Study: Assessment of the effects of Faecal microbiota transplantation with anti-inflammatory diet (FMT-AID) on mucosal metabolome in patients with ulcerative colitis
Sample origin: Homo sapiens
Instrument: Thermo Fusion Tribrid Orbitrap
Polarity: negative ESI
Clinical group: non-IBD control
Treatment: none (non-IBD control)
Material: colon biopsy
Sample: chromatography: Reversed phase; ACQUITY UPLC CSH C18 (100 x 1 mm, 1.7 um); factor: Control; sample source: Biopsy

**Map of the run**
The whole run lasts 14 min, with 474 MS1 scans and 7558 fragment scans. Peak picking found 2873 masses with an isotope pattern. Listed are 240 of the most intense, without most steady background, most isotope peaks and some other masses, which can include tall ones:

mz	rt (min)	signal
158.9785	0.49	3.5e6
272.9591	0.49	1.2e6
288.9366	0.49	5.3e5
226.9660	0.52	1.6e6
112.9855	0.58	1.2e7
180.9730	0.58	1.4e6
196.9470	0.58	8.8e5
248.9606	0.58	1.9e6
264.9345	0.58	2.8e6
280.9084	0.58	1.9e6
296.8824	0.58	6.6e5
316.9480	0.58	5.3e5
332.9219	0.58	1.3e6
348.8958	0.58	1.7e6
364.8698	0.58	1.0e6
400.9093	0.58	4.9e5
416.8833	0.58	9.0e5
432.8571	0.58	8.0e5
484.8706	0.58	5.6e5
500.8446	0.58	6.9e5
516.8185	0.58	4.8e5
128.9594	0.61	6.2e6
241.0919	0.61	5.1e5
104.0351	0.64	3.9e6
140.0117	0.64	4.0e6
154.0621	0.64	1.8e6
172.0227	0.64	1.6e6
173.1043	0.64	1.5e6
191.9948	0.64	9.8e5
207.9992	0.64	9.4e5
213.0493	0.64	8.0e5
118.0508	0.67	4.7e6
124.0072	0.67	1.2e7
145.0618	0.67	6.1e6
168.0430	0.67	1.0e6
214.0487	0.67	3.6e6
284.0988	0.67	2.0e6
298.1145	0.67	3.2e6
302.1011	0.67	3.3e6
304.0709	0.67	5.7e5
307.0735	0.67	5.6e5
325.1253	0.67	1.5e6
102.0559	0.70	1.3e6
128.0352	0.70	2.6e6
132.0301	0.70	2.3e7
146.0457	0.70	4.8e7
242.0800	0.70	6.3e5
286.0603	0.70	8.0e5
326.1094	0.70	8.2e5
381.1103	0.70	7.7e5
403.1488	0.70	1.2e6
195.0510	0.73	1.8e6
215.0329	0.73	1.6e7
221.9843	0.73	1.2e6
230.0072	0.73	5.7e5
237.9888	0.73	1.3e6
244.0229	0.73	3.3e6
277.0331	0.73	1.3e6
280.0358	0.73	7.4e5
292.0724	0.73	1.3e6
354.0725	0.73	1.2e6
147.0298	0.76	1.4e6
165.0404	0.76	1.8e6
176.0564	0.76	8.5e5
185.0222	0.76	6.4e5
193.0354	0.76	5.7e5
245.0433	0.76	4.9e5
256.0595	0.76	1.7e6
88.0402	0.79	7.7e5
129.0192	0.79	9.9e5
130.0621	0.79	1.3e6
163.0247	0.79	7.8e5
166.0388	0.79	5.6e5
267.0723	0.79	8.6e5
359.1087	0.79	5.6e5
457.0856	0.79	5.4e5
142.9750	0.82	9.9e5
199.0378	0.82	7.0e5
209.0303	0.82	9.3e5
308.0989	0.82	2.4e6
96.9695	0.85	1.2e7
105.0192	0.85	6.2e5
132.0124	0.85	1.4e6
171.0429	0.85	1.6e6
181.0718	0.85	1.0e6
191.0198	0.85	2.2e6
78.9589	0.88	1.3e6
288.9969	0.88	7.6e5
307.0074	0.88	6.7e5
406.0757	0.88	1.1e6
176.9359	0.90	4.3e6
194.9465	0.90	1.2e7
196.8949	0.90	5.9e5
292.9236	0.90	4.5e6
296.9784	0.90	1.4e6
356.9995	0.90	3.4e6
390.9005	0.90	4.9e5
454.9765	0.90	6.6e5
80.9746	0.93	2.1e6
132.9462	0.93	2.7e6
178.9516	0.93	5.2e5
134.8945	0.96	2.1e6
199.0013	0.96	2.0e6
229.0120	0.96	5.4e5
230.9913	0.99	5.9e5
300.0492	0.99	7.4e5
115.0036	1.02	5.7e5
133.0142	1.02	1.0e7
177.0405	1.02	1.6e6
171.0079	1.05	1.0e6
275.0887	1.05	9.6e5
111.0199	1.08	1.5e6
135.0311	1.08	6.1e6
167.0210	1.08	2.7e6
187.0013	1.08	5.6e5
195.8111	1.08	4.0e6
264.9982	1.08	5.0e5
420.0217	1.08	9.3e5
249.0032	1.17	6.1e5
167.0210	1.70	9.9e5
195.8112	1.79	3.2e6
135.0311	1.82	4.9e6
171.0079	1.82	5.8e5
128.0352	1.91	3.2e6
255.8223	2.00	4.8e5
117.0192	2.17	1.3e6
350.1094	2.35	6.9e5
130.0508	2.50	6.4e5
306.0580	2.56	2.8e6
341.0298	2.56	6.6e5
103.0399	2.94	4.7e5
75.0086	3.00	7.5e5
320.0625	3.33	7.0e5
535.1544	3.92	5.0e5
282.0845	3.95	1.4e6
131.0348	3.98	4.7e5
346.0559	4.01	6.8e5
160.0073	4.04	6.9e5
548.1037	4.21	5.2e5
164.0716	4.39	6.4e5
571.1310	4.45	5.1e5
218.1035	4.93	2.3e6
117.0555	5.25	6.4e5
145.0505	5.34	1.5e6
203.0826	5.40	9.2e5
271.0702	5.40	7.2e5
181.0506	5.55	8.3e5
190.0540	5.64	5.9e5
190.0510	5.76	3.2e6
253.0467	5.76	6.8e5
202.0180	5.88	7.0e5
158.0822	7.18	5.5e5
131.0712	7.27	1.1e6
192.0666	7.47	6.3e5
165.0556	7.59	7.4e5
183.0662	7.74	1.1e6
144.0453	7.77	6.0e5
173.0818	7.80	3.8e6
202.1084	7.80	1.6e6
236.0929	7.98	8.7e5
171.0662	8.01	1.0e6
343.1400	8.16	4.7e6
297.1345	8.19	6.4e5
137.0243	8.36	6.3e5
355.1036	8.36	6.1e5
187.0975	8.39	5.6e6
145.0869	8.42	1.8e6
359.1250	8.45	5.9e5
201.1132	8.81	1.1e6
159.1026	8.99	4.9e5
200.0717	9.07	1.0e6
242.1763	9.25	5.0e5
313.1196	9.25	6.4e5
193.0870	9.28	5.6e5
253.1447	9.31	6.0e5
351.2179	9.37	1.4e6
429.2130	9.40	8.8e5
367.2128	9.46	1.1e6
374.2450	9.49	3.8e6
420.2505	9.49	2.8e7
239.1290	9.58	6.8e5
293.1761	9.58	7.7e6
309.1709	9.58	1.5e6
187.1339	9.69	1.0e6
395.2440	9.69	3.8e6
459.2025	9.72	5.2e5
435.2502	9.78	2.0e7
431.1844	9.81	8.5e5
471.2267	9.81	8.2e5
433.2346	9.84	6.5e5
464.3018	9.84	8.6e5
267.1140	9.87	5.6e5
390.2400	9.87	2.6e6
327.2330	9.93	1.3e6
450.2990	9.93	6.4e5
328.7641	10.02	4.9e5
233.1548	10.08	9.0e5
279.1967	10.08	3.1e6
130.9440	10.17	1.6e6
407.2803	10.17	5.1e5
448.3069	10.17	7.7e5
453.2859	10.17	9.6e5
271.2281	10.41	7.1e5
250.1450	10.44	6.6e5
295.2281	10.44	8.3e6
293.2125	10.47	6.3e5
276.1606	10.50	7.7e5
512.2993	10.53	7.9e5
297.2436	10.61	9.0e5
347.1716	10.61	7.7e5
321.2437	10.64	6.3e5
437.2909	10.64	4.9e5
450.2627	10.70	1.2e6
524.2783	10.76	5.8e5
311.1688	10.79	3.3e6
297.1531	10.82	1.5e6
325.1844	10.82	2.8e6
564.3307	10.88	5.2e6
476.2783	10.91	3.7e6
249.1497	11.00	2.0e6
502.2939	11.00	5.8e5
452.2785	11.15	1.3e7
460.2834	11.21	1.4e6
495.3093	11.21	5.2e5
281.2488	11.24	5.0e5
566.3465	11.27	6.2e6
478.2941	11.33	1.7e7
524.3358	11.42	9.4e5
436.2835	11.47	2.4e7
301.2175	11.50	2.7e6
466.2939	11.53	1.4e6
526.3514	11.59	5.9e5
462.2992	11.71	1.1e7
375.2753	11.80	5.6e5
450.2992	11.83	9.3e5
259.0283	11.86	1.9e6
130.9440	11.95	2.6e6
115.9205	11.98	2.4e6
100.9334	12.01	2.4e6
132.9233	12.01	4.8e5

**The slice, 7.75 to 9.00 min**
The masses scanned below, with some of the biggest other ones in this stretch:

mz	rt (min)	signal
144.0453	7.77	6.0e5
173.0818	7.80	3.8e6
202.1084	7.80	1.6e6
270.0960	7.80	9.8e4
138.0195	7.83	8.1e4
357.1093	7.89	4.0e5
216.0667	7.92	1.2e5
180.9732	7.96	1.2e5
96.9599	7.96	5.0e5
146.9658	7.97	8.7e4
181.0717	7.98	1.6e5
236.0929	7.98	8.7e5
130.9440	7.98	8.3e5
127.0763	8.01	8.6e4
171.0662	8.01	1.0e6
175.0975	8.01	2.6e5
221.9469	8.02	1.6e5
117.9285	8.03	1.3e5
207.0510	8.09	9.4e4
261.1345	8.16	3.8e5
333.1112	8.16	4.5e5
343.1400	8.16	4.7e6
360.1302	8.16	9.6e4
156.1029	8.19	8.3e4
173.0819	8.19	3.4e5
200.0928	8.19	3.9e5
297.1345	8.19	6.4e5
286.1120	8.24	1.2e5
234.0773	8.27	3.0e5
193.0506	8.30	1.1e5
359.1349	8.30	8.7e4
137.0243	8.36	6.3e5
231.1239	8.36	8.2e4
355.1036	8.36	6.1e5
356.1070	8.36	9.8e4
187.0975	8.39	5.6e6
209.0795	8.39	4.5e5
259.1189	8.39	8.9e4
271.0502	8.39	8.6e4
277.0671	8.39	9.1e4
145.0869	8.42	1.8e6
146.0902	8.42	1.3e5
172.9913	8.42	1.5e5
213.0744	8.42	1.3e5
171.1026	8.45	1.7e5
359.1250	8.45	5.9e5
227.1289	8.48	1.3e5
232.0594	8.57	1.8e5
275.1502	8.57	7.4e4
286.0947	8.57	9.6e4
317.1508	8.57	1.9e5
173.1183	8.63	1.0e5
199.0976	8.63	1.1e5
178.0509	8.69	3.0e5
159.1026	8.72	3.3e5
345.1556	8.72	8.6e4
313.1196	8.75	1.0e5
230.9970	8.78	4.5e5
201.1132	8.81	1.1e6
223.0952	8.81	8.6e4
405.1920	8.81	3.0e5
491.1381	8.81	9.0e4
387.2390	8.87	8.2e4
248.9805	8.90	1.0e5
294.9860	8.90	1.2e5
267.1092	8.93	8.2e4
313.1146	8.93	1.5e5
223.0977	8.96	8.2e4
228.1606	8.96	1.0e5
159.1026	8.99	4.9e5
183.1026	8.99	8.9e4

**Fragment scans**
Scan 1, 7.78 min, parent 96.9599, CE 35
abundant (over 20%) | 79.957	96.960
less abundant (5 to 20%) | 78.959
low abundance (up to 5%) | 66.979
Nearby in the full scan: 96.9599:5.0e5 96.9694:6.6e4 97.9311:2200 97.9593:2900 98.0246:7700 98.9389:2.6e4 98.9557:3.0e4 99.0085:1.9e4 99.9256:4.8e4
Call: The ion is HO4S-. Possibly formed in the source.

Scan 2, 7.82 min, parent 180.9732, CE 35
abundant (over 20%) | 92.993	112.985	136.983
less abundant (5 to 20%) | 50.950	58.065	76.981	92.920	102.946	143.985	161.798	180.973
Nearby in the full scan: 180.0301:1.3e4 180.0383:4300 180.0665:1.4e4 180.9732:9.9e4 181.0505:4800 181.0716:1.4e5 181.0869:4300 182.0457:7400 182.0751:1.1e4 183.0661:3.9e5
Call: [M-H+HCOONa]- of C2HF3O2, probably Trifluoroacetic acid, O=C(O)C(F)(F)F. Another ion of the same compound would help confirm this. The spectrum may be mixed.
Annotated peaks: m/z 76.981 F2NaO-; m/z 112.985 C2F3O2-; m/z 136.983 C2HF3NaO2-; m/z 180.973 C3HF3NaO4- (precursor)

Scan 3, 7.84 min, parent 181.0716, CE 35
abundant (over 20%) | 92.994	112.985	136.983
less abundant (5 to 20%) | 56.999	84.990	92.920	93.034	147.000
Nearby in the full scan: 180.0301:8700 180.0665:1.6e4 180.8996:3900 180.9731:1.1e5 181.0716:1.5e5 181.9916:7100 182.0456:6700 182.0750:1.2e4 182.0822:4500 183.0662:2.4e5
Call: Ion formula probably C6H13O6-. Some main peaks are unassigned, so the spectrum may be mixed.

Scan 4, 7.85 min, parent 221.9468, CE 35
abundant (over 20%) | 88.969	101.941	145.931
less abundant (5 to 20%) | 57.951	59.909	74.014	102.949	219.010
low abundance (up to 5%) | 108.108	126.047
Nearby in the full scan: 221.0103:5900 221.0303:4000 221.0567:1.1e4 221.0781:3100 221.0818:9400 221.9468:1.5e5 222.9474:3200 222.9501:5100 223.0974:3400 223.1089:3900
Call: Reads as inorganic or metal-containing ion.

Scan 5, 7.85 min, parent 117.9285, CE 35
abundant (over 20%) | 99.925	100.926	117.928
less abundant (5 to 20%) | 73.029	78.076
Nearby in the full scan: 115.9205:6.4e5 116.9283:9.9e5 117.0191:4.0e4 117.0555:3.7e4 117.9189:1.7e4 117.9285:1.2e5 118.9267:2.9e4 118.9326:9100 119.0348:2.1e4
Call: Reads as inorganic or metal-containing ion.

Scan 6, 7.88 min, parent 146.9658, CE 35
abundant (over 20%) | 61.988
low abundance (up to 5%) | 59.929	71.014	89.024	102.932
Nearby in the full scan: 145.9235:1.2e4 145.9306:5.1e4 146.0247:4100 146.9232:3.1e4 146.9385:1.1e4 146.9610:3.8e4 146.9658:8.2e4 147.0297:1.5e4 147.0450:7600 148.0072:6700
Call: Reads as inorganic or metal-containing ion. A better scan would help confirm this. The spectrum may be mixed.

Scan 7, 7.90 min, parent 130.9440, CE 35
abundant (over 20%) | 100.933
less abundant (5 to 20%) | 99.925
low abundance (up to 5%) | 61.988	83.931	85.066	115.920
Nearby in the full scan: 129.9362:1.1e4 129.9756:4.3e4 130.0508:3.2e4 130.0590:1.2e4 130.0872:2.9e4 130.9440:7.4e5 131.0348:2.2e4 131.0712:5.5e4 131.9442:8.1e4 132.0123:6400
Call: Reads as inorganic or metal-containing ion.

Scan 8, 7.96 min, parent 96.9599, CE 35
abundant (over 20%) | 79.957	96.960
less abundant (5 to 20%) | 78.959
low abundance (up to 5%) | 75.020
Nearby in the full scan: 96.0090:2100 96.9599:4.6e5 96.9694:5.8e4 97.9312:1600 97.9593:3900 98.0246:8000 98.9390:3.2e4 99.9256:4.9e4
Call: The ion is HO4S-. Possibly formed in the source.

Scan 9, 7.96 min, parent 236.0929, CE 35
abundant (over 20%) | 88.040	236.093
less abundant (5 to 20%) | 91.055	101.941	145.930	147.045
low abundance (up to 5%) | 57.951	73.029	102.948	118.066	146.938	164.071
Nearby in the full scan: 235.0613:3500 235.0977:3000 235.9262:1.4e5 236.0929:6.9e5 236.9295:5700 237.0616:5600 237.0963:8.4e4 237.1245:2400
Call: C12H15NO4, seen as [M-H]-. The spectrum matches N-lactoyl-phenylalanine, CC(O)C(=O)NC(Cc1ccccc1)C(=O)O (MSI level 2). Stereochemistry is not determined.
Annotated peaks: m/z 73.029 C3H5O2-; m/z 88.040 C3H6NO2-; m/z 91.055 C7H7-; m/z 147.045 C9H7O2-; m/z 164.071 C9H10NO2-; m/z 236.093 C12H14NO4- (precursor)

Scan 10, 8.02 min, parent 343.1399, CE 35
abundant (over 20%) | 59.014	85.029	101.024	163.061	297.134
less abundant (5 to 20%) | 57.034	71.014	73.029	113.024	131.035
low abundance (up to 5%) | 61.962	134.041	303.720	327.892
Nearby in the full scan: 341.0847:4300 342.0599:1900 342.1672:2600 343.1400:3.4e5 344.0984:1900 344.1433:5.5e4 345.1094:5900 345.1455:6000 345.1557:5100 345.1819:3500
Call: The ion is C16H23O8-.
Annotated peaks: m/z 57.034 C3H5O-; m/z 59.014 C2H3O2-; m/z 71.014 C3H3O2-; m/z 73.029 C3H5O2-; m/z 85.029 C4H5O2-; m/z 101.024 C4H5O3-; m/z 113.024 C5H5O3-; m/z 131.035 C5H7O4-; m/z 163.061 C6H11O5-; m/z 297.134 C15H21O6-

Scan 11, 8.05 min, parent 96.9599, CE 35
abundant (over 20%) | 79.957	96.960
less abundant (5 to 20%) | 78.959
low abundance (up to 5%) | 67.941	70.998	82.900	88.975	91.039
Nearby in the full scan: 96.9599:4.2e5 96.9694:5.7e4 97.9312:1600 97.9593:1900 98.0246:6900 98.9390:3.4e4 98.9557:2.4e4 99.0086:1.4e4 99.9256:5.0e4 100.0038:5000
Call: The ion is HO4S-. Possibly formed in the source.

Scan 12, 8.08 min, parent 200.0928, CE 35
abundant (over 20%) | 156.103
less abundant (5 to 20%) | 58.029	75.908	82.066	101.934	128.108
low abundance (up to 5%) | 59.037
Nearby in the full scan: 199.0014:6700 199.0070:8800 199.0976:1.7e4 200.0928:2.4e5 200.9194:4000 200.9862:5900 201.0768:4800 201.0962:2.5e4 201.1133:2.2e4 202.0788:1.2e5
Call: Likely formula C9H15NO4 ([M-H]-, ion C9H14NO4-).
Annotated peaks: m/z 58.029 C2H4NO-; m/z 82.066 C5H8N-; m/z 128.108 C7H14NO-; m/z 156.103 C8H14NO2-

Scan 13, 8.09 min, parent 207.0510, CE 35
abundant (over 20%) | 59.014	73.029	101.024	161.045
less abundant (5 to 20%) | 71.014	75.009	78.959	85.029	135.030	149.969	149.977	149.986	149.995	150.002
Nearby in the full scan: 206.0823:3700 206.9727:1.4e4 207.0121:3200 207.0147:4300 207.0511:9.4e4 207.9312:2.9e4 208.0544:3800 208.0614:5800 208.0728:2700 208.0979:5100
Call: The ion is C7H11O7-.
Annotated peaks: m/z 59.014 C2H3O2-; m/z 71.014 C3H3O2-; m/z 73.029 C3H5O2-; m/z 75.009 C2H3O3-; m/z 85.029 C4H5O2-; m/z 101.024 C4H5O3-; m/z 135.030 C4H7O5-; m/z 161.045 C6H9O5-

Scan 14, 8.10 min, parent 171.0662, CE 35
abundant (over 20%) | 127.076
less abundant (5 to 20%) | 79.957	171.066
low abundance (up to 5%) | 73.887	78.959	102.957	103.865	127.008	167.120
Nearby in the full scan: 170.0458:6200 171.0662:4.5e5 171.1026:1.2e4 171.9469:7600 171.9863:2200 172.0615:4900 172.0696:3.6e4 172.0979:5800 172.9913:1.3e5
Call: Likely formula C8H12O4 ([M-H]-, ion C8H11O4-).
Annotated peaks: m/z 127.076 C7H11O2-; m/z 171.066 C8H11O4- (precursor)

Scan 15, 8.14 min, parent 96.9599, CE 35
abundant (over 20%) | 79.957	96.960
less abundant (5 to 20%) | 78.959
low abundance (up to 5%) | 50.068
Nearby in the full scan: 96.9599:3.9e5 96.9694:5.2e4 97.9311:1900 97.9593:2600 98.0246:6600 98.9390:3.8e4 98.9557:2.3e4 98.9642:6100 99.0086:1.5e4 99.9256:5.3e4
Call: The ion is HO4S-. Possibly formed in the source.

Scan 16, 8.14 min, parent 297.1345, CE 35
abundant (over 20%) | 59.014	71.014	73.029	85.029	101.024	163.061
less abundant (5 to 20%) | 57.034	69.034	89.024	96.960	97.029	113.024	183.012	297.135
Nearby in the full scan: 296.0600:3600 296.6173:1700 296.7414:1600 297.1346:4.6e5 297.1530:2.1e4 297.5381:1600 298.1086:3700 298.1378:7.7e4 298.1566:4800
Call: Appears at about the same time as scan 10, and the two masses fit one molecule, C15H22O6, as [M+HCOO]- there and [M-H]- here. So this ion is probably C15H21O6-.
Annotated peaks: m/z 57.034 C3H5O-; m/z 59.014 C2H3O2-; m/z 69.034 C4H5O-; m/z 71.014 C3H3O2-; m/z 73.029 C3H5O2-; m/z 85.029 C4H5O2-; m/z 89.024 C3H5O3-; m/z 97.029 C5H5O2-; m/z 101.024 C4H5O3-; m/z 113.024 C5H5O3-; m/z 163.061 C6H11O5-; m/z 297.135 C15H21O6- (precursor)

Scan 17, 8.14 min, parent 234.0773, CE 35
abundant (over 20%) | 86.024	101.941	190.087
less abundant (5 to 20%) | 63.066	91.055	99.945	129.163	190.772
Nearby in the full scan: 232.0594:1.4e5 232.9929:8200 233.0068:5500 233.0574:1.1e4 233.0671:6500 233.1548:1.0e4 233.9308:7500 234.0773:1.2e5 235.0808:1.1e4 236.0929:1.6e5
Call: Likely formula C12H13NO4 ([M-H]-, ion C12H12NO4-).
Chance of each structure for C12H13NO4 [M-H]-: O=C(O)C=C(NCCc1ccccc1)C(=O)O (in silico), p=15%; 4-phenylpyrrolidine-1,2-dicarboxylic acid, O=C(O)C1CC(c2ccccc2)CN1C(=O)O, p=5%; other, p=80%
Annotated peaks: m/z 86.024 C3H4NO2-; m/z 91.055 C7H7-; m/z 190.087 C11H12NO2-

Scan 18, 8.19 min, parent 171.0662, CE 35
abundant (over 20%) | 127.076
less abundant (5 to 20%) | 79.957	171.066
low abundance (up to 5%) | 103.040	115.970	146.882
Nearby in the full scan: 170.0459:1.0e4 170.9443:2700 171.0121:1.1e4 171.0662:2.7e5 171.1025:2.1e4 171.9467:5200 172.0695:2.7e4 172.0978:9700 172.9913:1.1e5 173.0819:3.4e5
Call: Likely formula C8H12O4 ([M-H]-, ion C8H11O4-).
Chance of each structure for C8H12O4 [M-H]-: 1,4-Cyclohexanedicarboxylic acid, O=C(O)C1CCC(C(=O)O)CC1, p=30%; other, p=70%
Annotated peaks: m/z 127.076 C7H11O2-; m/z 171.066 C8H11O4- (precursor)

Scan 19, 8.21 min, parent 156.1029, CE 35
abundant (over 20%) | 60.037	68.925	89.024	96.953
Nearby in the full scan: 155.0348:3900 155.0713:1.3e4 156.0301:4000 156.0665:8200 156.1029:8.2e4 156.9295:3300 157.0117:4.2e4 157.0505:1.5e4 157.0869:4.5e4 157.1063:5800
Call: Comes out with scan 12, whose fragments include this mass, so it may be a piece formed before the scan. Going by this scan only: Ion formula probably C8H14NO2-. Another ion of the same compound would help confirm this. Some main peaks are unassigned, so the spectrum may be mixed.

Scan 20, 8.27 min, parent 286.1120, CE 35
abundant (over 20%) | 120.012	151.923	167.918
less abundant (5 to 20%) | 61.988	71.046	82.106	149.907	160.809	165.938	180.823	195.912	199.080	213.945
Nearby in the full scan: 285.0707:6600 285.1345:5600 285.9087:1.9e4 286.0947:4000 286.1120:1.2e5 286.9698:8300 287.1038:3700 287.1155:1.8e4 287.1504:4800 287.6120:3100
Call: Ion formula probably C13H20NO4S-.
Annotated peaks: m/z 120.012 C3H6NO2S-; m/z 199.080 C10H15O2S-

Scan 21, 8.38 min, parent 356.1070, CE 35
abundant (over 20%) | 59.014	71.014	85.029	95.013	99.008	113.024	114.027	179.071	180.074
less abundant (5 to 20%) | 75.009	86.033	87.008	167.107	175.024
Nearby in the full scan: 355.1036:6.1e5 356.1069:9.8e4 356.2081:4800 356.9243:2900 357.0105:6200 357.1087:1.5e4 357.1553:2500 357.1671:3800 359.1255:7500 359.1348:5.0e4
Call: Likely formula C16H20O9 ([M-H]-, ion C16H19O9-). The selected precursor is its M+1 isotope peak.

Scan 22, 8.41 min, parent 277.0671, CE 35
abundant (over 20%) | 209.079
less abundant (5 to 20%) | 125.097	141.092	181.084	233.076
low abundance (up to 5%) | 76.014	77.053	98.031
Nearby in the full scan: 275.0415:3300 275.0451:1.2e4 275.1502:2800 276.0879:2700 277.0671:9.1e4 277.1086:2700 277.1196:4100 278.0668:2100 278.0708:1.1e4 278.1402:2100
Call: No confident formula. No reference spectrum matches.

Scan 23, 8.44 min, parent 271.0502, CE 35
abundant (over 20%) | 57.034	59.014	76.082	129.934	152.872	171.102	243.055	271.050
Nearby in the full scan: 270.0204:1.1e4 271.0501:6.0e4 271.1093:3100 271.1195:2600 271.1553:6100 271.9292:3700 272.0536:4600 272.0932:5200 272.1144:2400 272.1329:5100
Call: Mass differences fit CO to 243.055. No confident formula. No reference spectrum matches.

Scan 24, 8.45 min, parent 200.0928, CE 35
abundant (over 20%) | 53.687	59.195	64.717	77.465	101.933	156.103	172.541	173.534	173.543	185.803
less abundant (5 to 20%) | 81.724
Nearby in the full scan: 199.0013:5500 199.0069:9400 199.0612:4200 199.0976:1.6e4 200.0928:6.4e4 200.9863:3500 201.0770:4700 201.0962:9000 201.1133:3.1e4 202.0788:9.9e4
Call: Likely formula C9H15NO4 ([M-H]-, ion C9H14NO4-). Some main peaks are unassigned, so the spectrum may be mixed.

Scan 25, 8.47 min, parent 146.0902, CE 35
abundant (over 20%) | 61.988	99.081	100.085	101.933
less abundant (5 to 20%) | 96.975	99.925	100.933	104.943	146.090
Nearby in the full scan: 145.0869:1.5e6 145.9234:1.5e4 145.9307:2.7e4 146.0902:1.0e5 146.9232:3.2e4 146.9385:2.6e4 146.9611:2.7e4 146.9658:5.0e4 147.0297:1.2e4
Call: Mass differences fit CH2O2 to 100.085. No confident formula. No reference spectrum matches.

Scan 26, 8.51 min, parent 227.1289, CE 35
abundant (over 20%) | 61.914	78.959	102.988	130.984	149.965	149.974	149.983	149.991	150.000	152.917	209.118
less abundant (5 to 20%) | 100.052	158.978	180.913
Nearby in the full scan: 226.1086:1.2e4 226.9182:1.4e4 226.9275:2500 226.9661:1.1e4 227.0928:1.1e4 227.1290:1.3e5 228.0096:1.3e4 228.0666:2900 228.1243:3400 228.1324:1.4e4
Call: The ion is C12H19O4-. Some main peaks are unassigned, so the spectrum may be mixed.

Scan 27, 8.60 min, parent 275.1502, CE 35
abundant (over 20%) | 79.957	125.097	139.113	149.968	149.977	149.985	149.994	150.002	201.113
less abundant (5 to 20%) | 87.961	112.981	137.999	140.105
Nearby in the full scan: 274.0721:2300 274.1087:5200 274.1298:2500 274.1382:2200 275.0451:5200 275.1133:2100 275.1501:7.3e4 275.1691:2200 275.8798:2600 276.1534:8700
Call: The ion is C13H23O6-. Some main peaks are unassigned, so the spectrum may be mixed.

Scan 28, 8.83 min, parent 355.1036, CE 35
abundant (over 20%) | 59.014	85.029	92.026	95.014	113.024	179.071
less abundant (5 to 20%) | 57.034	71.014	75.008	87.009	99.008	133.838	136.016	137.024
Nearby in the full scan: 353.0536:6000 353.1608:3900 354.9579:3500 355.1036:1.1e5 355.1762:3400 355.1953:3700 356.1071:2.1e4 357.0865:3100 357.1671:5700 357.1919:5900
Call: Likely formula C16H20O9 ([M-H]-, ion C16H19O9-).
Chance of each structure for C16H20O9 [M-H]-: CCCOC(=O)c1ccc(OC2OC(C(=O)O)C(O)C(O)C2O)cc1 (in silico), p=15%; CC(C)OC(=O)c1ccc(OC2OC(C(=O)O)C(O)C(O)C2O)cc1 (in silico), p=3%; other, p=82%
Annotated peaks: m/z 57.034 C3H5O-; m/z 59.014 C2H3O2-; m/z 71.014 C3H3O2-; m/z 75.008 C2H3O3-; m/z 85.029 C4H5O2-; m/z 87.009 C3H3O3-; m/z 92.026 C6H4O-•; m/z 95.014 C5H3O2-; m/z 99.008 C4H3O3-; m/z 113.024 C5H5O3-; m/z 136.016 C7H4O3-•; m/z 137.024 C7H5O3-; m/z 179.071 C10H11O3-

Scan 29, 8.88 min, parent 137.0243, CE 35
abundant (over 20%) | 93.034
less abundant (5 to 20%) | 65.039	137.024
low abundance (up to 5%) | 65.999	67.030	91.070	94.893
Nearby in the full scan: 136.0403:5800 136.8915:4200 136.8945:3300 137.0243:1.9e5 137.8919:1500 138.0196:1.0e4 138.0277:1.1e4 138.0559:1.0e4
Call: Appears at about the same time as scan 28, whose fragments include this mass, so it may be a piece formed before the scan. Going by this scan only: Likely formula C7H6O3 ([M-H]-, ion C7H5O3-).
Chance of each structure for C7H6O3 [M-H]-: Salicylic acid, O=C(O)c1ccccc1O, p=39%; 4-Hydroxybenzoic acid, O=C(O)c1ccc(O)cc1, p=13%; 5-oxocyclohexa-1,3-diene-1-carboxylic acid, O=C1C=CC=C(C(=O)O)C1, p=4%; other, p=44%
Annotated peaks: m/z 65.039 C5H5-; m/z 93.034 C6H5O-; m/z 137.024 C7H5O3- (precursor)

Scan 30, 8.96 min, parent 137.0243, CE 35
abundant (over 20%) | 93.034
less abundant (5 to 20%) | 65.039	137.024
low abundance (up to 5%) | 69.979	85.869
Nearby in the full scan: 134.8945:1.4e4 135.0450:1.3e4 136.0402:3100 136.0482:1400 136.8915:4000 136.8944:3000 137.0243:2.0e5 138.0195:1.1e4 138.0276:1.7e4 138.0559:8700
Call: Elutes with scan 28, whose fragments include this mass, so it may be a piece broken off in the ion source. Without that clue: Likely formula C7H6O3 ([M-H]-, ion C7H5O3-).
Chance of each structure for C7H6O3 [M-H]-: Salicylic acid, O=C(O)c1ccccc1O, p=41%; 4-Hydroxybenzoic acid, O=C(O)c1ccc(O)cc1, p=9%; 3-(furan-3-yl)prop-2-enoic acid, O=C(O)C=Cc1ccoc1, p=4%; other, p=46%
Annotated peaks: m/z 65.039 C5H5-; m/z 93.034 C6H5O-; m/z 137.024 C7H5O3- (precursor)

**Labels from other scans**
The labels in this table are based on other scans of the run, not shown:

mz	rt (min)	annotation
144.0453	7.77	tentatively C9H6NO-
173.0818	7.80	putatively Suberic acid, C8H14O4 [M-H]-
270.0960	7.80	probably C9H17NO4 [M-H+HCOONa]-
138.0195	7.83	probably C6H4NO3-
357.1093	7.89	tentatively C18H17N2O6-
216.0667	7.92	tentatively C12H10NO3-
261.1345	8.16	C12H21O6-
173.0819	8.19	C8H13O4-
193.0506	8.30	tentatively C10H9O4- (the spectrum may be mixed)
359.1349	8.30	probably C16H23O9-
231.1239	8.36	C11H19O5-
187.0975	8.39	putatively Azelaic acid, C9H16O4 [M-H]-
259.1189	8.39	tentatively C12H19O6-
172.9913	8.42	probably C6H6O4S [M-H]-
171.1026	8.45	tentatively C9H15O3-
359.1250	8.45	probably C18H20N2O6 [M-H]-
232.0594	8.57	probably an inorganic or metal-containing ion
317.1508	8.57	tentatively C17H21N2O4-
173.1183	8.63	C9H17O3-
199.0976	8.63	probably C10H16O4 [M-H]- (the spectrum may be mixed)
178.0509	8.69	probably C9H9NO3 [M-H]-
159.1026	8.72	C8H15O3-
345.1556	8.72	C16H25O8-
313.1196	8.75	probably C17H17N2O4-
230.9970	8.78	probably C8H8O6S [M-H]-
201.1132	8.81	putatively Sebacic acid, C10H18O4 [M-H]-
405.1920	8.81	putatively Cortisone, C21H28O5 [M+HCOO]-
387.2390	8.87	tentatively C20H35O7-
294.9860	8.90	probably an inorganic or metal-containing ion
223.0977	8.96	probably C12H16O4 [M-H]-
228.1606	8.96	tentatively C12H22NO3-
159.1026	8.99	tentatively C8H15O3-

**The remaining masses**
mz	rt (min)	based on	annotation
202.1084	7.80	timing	probably [M-H]- of the molecule that gives 270.0960 (C9H17NO4)
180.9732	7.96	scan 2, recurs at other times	likely Trifluoroacetic acid, C2HF3O2 [M-H+HCOONa]- (the spectrum may be mixed), usually a lab contaminant (perhaps background, or a peak's tail)
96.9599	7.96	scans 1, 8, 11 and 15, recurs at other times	probably HO4S- (perhaps background, or a peak's tail)
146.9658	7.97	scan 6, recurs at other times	probably an inorganic or metal-containing ion (perhaps background, or a peak's tail)
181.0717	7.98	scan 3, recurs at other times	tentatively C6H13O6- (the spectrum may be mixed) (perhaps background, or a peak's tail)
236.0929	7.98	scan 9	putatively N-lactoyl-phenylalanine, C12H15NO4 [M-H]-
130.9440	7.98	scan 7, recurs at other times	probably an inorganic or metal-containing ion (perhaps background, or a peak's tail)
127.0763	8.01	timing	probably an in-source fragment of the molecule that gives 171.0662 (C8H12O4)
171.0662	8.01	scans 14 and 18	probably C8H12O4 [M-H]-
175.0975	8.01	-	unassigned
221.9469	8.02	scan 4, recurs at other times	probably an inorganic or metal-containing ion (perhaps background, or a peak's tail)
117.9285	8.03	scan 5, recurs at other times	probably an inorganic or metal-containing ion (perhaps background, or a peak's tail)
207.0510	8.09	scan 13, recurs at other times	C7H11O7- (perhaps background, or a peak's tail)
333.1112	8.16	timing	probably [M+Cl]- of the molecule that gives 343.1400 (C15H22O6)
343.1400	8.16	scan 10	C16H23O8-, which with 297.1345, 333.1112 and 360.1302 fits [M+HCOO]- of C15H22O6
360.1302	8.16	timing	probably [M+NO3]- of the molecule that gives 343.1400 (C15H22O6)
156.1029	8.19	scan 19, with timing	C8H14NO2-, probably an in-source fragment of the molecule that gives 200.0928 (C9H15NO4)
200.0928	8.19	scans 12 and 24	probably C9H15NO4 [M-H]-
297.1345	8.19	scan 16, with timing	probably [M-H]- of the molecule that gives 343.1400 (C15H22O6)
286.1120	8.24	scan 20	tentatively C13H20NO4S-
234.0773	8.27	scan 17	probably C12H13NO4 [M-H]-
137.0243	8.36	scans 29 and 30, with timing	C7H5O3-, probably an in-source fragment of the molecule that gives 355.1036 (C16H20O9)
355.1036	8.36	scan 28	probably C16H20O9 [M-H]-
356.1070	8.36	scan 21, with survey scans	probably an isotope peak of 355.1036
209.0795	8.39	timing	probably [M+Na-2H]- of the molecule that gives 187.0975 (putatively Azelaic acid)
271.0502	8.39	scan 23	unassigned
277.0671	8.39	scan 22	unassigned
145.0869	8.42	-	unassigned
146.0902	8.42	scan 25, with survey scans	probably an isotope peak of 145.0869
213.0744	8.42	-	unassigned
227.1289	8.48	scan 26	probably C12H19O4- (the spectrum may be mixed)
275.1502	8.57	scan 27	probably C13H23O6- (the spectrum may be mixed)
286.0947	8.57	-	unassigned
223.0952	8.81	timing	probably [M+Na-2H]- of the molecule that gives 201.1132 (putatively Sebacic acid)
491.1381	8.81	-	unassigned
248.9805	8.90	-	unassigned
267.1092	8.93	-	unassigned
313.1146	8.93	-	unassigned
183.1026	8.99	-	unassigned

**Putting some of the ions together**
- At 7.80 min, 2 masses probably come from one molecule, C9H17NO4: 270.0960 [M-H+HCOONa]- and 202.1084 [M-H]-.
- At 8.01 min, 2 masses probably come from one molecule, C8H12O4: 171.0662 [M-H]- and 127.0763 fragment.
- At 8.16 min, 4 masses probably come from one molecule, C15H22O6: 343.1400 [M+HCOO]-, 297.1345 [M-H]-, 333.1112 [M+Cl]- and 360.1302 [M+NO3]-.
- At 8.19 min, 2 masses probably come from one molecule, C9H15NO4: 200.0928 [M-H]- and 156.1029 fragment.
- At 8.36 min, 2 masses probably come from one molecule, C16H20O9: 355.1036 [M-H]- and 137.0243 fragment.
- At 8.39 min, 2 masses probably come from one molecule, putatively Azelaic acid (C9H16O4): 187.0975 [M-H]- and 209.0795 [M+Na-2H]-.
- At 8.81 min, 2 masses probably come from one molecule, putatively Sebacic acid (C10H18O4): 201.1132 [M-H]- and 223.0952 [M+Na-2H]-.